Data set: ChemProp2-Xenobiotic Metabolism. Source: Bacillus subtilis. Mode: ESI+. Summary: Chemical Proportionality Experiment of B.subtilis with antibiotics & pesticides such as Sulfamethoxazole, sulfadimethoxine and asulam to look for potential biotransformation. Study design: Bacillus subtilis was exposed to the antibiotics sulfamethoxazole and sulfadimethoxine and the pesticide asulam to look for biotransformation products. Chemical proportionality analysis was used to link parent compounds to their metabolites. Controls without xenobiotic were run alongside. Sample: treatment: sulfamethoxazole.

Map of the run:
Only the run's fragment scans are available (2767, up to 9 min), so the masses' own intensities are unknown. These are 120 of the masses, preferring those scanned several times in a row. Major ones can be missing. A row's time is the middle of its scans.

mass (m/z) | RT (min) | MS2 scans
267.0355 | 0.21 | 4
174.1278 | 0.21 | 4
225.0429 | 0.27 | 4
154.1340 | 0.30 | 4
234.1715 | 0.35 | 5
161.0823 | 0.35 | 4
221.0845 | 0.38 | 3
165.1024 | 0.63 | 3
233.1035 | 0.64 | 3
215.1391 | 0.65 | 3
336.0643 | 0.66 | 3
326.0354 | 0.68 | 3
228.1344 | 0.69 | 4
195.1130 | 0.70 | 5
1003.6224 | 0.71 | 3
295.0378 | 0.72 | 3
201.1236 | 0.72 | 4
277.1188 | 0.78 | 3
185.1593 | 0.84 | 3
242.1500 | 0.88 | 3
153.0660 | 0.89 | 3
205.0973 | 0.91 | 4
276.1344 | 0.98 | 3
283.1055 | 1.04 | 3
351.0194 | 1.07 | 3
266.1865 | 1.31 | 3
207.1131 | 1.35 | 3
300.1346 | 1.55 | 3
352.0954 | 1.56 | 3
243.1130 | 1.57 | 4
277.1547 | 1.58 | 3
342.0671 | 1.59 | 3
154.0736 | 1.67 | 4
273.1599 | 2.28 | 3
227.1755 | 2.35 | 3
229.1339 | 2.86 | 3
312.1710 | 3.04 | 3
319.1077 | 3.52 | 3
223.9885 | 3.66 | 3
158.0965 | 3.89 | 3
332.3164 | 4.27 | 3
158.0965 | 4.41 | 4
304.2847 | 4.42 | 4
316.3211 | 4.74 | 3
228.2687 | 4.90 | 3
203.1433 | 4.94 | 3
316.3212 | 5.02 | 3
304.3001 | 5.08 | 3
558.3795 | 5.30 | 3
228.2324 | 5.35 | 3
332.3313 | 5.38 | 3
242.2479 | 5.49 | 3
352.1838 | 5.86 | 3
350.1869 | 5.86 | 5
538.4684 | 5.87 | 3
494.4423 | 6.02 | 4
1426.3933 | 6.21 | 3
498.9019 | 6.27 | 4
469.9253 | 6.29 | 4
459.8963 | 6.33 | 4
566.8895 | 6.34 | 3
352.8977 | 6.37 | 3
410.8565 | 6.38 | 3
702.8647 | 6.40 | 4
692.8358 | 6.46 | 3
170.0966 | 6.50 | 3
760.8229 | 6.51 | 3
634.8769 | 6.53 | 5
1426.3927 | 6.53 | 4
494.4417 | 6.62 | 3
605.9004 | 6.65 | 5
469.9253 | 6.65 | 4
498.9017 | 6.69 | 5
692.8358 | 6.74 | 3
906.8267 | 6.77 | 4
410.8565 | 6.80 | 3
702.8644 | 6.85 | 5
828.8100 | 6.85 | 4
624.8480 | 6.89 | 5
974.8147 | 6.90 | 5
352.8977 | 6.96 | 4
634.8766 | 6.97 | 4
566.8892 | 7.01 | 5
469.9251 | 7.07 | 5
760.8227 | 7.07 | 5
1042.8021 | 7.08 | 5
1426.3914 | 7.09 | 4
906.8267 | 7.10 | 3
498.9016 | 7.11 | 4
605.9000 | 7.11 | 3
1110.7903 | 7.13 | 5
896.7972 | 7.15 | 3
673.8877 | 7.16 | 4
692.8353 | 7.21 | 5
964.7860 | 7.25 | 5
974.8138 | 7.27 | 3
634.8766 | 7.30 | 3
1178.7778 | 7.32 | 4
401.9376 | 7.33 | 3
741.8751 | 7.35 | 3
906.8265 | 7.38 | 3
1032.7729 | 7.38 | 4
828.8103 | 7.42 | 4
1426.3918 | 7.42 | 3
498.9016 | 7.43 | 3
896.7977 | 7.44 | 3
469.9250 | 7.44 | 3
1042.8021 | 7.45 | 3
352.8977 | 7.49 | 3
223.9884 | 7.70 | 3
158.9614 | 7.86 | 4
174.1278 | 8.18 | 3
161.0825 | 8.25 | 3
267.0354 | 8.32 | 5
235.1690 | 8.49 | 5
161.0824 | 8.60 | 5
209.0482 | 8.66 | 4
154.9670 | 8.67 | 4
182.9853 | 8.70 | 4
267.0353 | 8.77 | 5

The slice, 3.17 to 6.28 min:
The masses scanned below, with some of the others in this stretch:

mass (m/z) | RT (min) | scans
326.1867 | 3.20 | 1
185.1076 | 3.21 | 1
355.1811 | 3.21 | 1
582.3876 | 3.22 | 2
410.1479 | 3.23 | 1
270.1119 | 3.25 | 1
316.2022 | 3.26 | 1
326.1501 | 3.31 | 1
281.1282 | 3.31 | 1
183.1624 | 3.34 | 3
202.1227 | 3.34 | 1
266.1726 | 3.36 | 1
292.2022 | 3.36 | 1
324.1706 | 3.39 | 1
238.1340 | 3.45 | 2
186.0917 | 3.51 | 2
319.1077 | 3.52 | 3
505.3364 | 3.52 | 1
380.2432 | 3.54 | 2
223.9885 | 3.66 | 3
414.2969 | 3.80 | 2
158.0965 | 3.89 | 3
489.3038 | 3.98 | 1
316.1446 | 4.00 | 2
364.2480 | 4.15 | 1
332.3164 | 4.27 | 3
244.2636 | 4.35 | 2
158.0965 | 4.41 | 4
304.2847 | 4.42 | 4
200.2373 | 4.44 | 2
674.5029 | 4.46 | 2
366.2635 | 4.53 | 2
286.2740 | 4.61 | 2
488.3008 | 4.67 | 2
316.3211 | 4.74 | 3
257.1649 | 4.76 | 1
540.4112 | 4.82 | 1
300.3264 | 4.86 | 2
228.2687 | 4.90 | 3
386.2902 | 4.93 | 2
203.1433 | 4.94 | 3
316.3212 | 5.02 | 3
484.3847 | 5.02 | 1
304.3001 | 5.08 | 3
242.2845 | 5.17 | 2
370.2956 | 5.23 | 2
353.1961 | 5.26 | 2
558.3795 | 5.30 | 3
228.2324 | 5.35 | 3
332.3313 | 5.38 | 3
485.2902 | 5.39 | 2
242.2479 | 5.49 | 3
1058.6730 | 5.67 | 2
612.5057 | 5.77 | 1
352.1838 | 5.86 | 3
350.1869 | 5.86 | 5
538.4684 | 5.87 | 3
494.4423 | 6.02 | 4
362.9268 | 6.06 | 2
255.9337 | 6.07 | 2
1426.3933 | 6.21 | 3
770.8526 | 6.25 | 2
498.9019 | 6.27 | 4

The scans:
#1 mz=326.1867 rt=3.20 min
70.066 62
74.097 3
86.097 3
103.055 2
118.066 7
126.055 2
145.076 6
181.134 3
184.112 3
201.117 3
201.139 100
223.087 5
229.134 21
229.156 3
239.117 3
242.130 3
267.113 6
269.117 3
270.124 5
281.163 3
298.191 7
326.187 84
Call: C19H24N3O2+; most likely C19H23N3O2 as [M+H]+. No structure assigned. Confidence 0.75. Likely class: Carboxylic acids and derivatives.
Structure candidates for C19H23N3O2 [M+H]+, most likely first: CC(C)CC1(c2c[nH]c3ccccc23)NC(=O)C2CCCN2C1=O, p=13%; not listed, p=87%
Peaks: 70.066 C4H8N+; 118.066 C8H8N+; 145.076 C9H9N2+; 201.139 C13H17N2+; 223.087 C14H11N2O+; 229.134 C14H17N2O+; 267.113 C16H15N2O2+; 270.124 C15H16N3O2+; 298.191 C18H24N3O+; 326.187 C19H24N3O2+ precursor

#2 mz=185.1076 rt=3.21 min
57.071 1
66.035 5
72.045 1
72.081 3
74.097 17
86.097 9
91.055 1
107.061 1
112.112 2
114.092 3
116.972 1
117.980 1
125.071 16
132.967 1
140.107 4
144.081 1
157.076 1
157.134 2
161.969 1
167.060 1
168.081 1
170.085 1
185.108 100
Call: C12H13N2+; most likely C12H12N2 as [M+H]+. No structure assigned.

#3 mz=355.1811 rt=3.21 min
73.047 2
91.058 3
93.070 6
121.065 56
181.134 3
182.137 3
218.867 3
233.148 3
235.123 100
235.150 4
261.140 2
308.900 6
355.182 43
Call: Small ions: 121.065 C8H9O+, 93.070 C7H9+. Ranked ion formulas (unconfirmed): C24H23N2O+ 0.34. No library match.

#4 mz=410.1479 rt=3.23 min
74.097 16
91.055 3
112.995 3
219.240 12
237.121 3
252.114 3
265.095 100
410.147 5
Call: Tentative composition C23H21N3NaO3+. This ion alone may not settle the call. Confidence 0.82.
Peaks: 74.097 C4H12N+; 265.095 C14H14N2NaO2+; 410.147 C23H21N3NaO3+ precursor

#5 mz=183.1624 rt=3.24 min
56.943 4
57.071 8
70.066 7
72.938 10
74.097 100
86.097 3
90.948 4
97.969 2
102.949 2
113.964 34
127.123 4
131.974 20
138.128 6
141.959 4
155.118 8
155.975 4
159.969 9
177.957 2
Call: Small ions: 138.128 C9H16N+. Formula: undetermined. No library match.

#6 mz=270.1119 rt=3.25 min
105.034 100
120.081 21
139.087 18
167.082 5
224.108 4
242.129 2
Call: [M+H]+ of C16H15NO3, probably N-Benzoyl-l-phenylalanine, O=C(NC(Cc1ccccc1)C(=O)O)c1ccccc1. Confidence 0.87. Likely class: Carboxylic acids and derivatives.
Structure candidates for C16H15NO3 [M+H]+, most likely first: N-Benzoyl-l-phenylalanine, O=C(NC(Cc1ccccc1)C(=O)O)c1ccccc1, p=87%; not listed, p=13%
Peaks: 105.034 C7H5O+ benzoyl; 120.081 C8H10N+ phenylalanine immonium

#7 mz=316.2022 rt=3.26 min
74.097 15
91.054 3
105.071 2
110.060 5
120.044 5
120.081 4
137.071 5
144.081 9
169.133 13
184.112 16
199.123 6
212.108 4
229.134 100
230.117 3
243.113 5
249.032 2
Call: Best formula C18H25N3O2 as [M+H]+; not identified further.
Peaks: 74.097 C4H12N+; 110.060 C6H8NO+; 120.044 C7H6NO+; 137.071 C7H9N2O+; 144.081 C10H10N+; 169.133 C9H17N2O+; 184.112 C13H14N+; 199.123 C13H15N2+; 229.134 C14H17N2O+; 243.113 C14H15N2O2+

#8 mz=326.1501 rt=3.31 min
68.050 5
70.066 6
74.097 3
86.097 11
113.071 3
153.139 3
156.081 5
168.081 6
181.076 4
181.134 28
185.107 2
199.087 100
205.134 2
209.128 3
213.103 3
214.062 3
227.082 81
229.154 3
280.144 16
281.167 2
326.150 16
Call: [M+H]+ of C18H19N3O3, probably Cc1nc(C(=O)NC(C(=O)O)C(C)C)cc2c1[nH]c1ccccc12. Confidence 0.74.
Structure candidates for C18H19N3O3 [M+H]+, most likely first: Cc1nc(C(=O)NC(C(=O)O)C(C)C)cc2c1[nH]c1ccccc12, p=74%; not listed, p=26%
Peaks: 68.050 C4H6N+; 70.066 C4H8N+; 86.097 C5H12N+; 156.081 C11H10N+; 168.081 C12H10N+; 199.087 C12H11N2O+; 227.082 C13H11N2O2+; 280.144 C17H18N3O+; 326.150 C18H20N3O3+ precursor

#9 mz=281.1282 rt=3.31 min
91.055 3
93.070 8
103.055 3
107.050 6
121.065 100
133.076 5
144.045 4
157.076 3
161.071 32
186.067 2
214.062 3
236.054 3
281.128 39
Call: C17H17N2O2+; most likely C17H16N2O2 as [M+H]+. No structure assigned. Confidence 0.76.
Structure candidates for C17H16N2O2 [M+H]+, most likely first: O=C1Nc2ccccc2C1C=NCCc1ccc(O)cc1, p=6%; N-[2-(4-hydroxyphenyl)ethyl]-1H-indole-2-carboxamide, O=C(NCCc1ccc(O)cc1)c1cc2ccccc2[nH]1, p=4%; not listed, p=90%
Peaks: 93.070 C7H9+; 107.050 C7H7O+; 121.065 C8H9O+; 133.076 C8H9N2+; 144.045 C9H6NO+; 161.071 C9H9N2O+; 281.128 C17H17N2O2+ precursor

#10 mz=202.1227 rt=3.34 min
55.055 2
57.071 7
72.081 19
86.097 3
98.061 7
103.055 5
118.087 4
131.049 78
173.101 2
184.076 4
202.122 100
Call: [M+H]+ of C13H15NO, probably 1-Cinnamoylpyrrolidine, O=C(C=Cc1ccccc1)N1CCCC1. Confidence 0.80. Likely class: Cinnamic acids and derivatives.
Structure candidates for C13H15NO [M+H]+, most likely first: 1-Cinnamoylpyrrolidine, O=C(C=Cc1ccccc1)N1CCCC1, p=80%; not listed, p=20%
Peaks: 57.071 C4H9+; 72.081 C4H10N+ (piece *N1CCCC1); 86.097 C5H12N+; 98.061 C5H8NO+ (piece *C(=O)N1CCCC1); 103.055 C8H7+ (piece *C=Cc1ccccc1); 131.049 C9H7O+ (piece *C(=O)C=Cc1ccccc1); 202.122 C13H16NO+ precursor

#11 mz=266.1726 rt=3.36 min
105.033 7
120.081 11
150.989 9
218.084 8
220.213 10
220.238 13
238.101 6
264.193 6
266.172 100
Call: Ion formula C13H25NNaO3+; adduct and structure open. This ion alone may not settle the call.

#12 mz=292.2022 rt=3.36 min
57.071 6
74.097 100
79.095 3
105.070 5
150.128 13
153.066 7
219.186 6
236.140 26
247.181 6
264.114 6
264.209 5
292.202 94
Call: Tentative composition C16H26N3O2+. Confidence 0.58.
Peaks: 57.071 C4H9+; 74.097 C4H12N+; 105.070 C8H9+; 150.128 C10H16N+; 153.066 C7H9N2O2+; 219.186 C14H23N2+; 236.140 C12H18N3O2+; 247.181 C15H23N2O+; 292.202 C16H26N3O2+ precursor

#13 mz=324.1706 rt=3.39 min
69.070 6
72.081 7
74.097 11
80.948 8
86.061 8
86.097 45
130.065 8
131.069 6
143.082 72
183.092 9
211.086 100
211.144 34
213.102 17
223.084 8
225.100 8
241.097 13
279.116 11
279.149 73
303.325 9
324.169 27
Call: Tentative composition C19H22N3O2+. Confidence 0.69.
Peaks: 69.070 C5H9+; 72.081 C4H10N+; 74.097 C4H12N+; 86.061 C4H8NO+; 86.097 C5H12N+; 130.065 C9H8N+; 143.082 C6H11N2O2+; 183.092 C12H11N2+; 211.086 C13H11N2O+; 213.102 C13H13N2O+; 241.097 C14H13N2O2+; 279.149 C18H19N2O+; 324.169 C19H22N3O2+ precursor

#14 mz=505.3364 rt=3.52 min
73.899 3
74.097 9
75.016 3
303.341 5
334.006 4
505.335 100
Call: Tentative composition C24H50NaO9+. This ion alone may not settle the call.

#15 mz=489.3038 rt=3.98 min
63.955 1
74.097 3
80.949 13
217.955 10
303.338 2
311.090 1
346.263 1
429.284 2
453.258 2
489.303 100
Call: Ion formula C23H46NaO9+; adduct and structure open. This ion alone may not settle the call.

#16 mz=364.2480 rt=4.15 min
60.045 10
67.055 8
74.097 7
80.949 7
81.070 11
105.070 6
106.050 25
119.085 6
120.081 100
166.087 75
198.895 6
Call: C21H34NO4+; most likely C21H33NO4 as [M+H]+. No structure assigned. Confidence 0.94.
Structure candidates for C21H33NO4 [M+H]+, most likely first: 2-(12-hydroxydodecanoylamino)-3-phenylpropanoic acid, O=C(CCCCCCCCCCCO)NC(Cc1ccccc1)C(=O)O, p=8%; not listed, p=92%
Peaks: 60.045 C2H6NO+; 67.055 C5H7+; 74.097 C4H12N+; 81.070 C6H9+; 105.070 C8H9+; 106.050 C3H8NO3+; 119.085 C9H11+; 120.081 C8H10N+; 166.087 C9H12NO2+

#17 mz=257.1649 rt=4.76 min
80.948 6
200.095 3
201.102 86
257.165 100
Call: C16H21N2O+; most likely C16H20N2O as [M+H]+. No structure assigned. Confidence 0.85.
Peaks: 201.102 C12H13N2O+; 257.165 C16H21N2O+ precursor

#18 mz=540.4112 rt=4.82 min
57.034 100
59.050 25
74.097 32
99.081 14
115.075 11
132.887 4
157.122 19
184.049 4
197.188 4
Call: Ion formula C27H58NO9+; adduct and structure open. Confidence 0.95.
Peaks: 57.034 C3H5O+; 59.050 C3H7O+; 99.081 C6H11O+; 115.075 C6H11O2+; 157.122 C9H17O2+

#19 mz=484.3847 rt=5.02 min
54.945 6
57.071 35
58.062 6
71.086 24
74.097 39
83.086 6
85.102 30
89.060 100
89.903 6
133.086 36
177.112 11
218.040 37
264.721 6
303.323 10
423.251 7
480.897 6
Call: Ion formula C24H54NO8+; adduct and structure open. Confidence 0.92.
Peaks: 57.071 C4H9+; 71.086 C5H11+; 83.086 C6H11+; 85.102 C6H13+; 89.060 C4H9O2+; 133.086 C6H13O3+; 177.112 C8H17O4+

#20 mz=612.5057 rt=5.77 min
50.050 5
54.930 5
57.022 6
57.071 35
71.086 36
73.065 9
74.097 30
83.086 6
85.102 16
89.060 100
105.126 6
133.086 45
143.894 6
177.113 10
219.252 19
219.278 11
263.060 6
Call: Ion formula C32H70NO9+; adduct and structure open. Confidence 0.99. Likely class: Organooxygen compounds.
Peaks: 57.071 C4H9+; 71.086 C5H11+; 73.065 C4H9O+; 83.086 C6H11+; 85.102 C6H13+

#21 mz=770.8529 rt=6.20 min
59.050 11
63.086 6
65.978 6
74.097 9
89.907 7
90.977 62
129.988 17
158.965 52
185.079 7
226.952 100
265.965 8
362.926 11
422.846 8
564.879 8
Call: Small ions: 74.097 C4H12N+, 59.050 C3H7O+. Formula: undetermined. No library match.

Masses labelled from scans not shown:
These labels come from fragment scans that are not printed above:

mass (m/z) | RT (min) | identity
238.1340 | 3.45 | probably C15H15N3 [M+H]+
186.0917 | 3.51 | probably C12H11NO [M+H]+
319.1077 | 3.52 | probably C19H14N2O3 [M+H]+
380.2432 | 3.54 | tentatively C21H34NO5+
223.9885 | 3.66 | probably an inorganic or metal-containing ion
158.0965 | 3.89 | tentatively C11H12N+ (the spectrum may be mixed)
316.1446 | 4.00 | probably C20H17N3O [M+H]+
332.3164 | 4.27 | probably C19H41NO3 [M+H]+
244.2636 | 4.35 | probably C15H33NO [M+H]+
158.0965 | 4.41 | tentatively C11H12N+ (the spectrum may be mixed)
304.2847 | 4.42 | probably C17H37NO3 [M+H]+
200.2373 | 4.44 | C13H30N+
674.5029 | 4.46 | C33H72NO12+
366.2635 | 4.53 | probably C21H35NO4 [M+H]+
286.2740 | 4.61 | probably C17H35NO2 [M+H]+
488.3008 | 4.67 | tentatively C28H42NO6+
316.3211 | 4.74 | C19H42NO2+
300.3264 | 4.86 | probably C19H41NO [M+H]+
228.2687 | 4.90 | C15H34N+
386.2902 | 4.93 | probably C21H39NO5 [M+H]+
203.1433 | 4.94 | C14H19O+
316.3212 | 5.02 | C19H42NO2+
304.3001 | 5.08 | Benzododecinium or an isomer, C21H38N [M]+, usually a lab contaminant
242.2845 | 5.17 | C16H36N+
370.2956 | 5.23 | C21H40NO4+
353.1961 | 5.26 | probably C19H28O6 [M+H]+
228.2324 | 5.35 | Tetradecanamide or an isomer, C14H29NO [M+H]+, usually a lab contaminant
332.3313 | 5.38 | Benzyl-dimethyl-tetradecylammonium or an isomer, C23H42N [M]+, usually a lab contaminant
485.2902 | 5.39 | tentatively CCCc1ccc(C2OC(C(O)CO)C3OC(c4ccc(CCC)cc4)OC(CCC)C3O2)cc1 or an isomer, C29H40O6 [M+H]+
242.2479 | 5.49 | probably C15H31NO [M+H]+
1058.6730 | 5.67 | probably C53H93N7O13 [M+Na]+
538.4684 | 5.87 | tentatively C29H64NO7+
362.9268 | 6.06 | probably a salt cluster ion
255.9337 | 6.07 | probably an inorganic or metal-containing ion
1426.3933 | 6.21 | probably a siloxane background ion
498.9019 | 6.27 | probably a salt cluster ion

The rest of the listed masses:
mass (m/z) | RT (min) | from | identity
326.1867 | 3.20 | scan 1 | probably C19H23N3O2 [M+H]+
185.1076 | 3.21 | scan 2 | probably C12H12N2 [M+H]+
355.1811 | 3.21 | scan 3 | unknown
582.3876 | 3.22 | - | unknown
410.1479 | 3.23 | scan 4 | tentatively C23H21N3NaO3+
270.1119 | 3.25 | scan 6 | likely N-Benzoyl-l-phenylalanine, C16H15NO3 [M+H]+
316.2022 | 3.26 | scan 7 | probably C18H25N3O2 [M+H]+
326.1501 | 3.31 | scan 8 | likely Cc1nc(C(=O)NC(C(=O)O)C(C)C)cc2c1[nH]c1ccccc12, C18H19N3O3 [M+H]+
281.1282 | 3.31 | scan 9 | probably C17H16N2O2 [M+H]+
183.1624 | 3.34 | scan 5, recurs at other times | unknown (perhaps background, or a peak's tail)
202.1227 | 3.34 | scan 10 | likely 1-Cinnamoylpyrrolidine, C13H15NO [M+H]+
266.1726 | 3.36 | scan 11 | probably C13H25NNaO3+
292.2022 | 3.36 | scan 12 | tentatively C16H26N3O2+
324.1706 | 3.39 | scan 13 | tentatively C19H22N3O2+
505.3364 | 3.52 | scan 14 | tentatively C24H50NaO9+
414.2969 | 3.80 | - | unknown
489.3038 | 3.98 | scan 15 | probably C23H46NaO9+
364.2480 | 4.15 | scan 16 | probably C21H33NO4 [M+H]+
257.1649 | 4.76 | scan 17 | probably C16H20N2O [M+H]+
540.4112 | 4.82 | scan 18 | C27H58NO9+
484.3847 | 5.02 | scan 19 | C24H54NO8+
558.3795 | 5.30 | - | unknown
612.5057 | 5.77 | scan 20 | C32H70NO9+
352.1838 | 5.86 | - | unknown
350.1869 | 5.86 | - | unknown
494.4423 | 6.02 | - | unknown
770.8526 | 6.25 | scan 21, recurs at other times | unknown (perhaps background, or a peak's tail)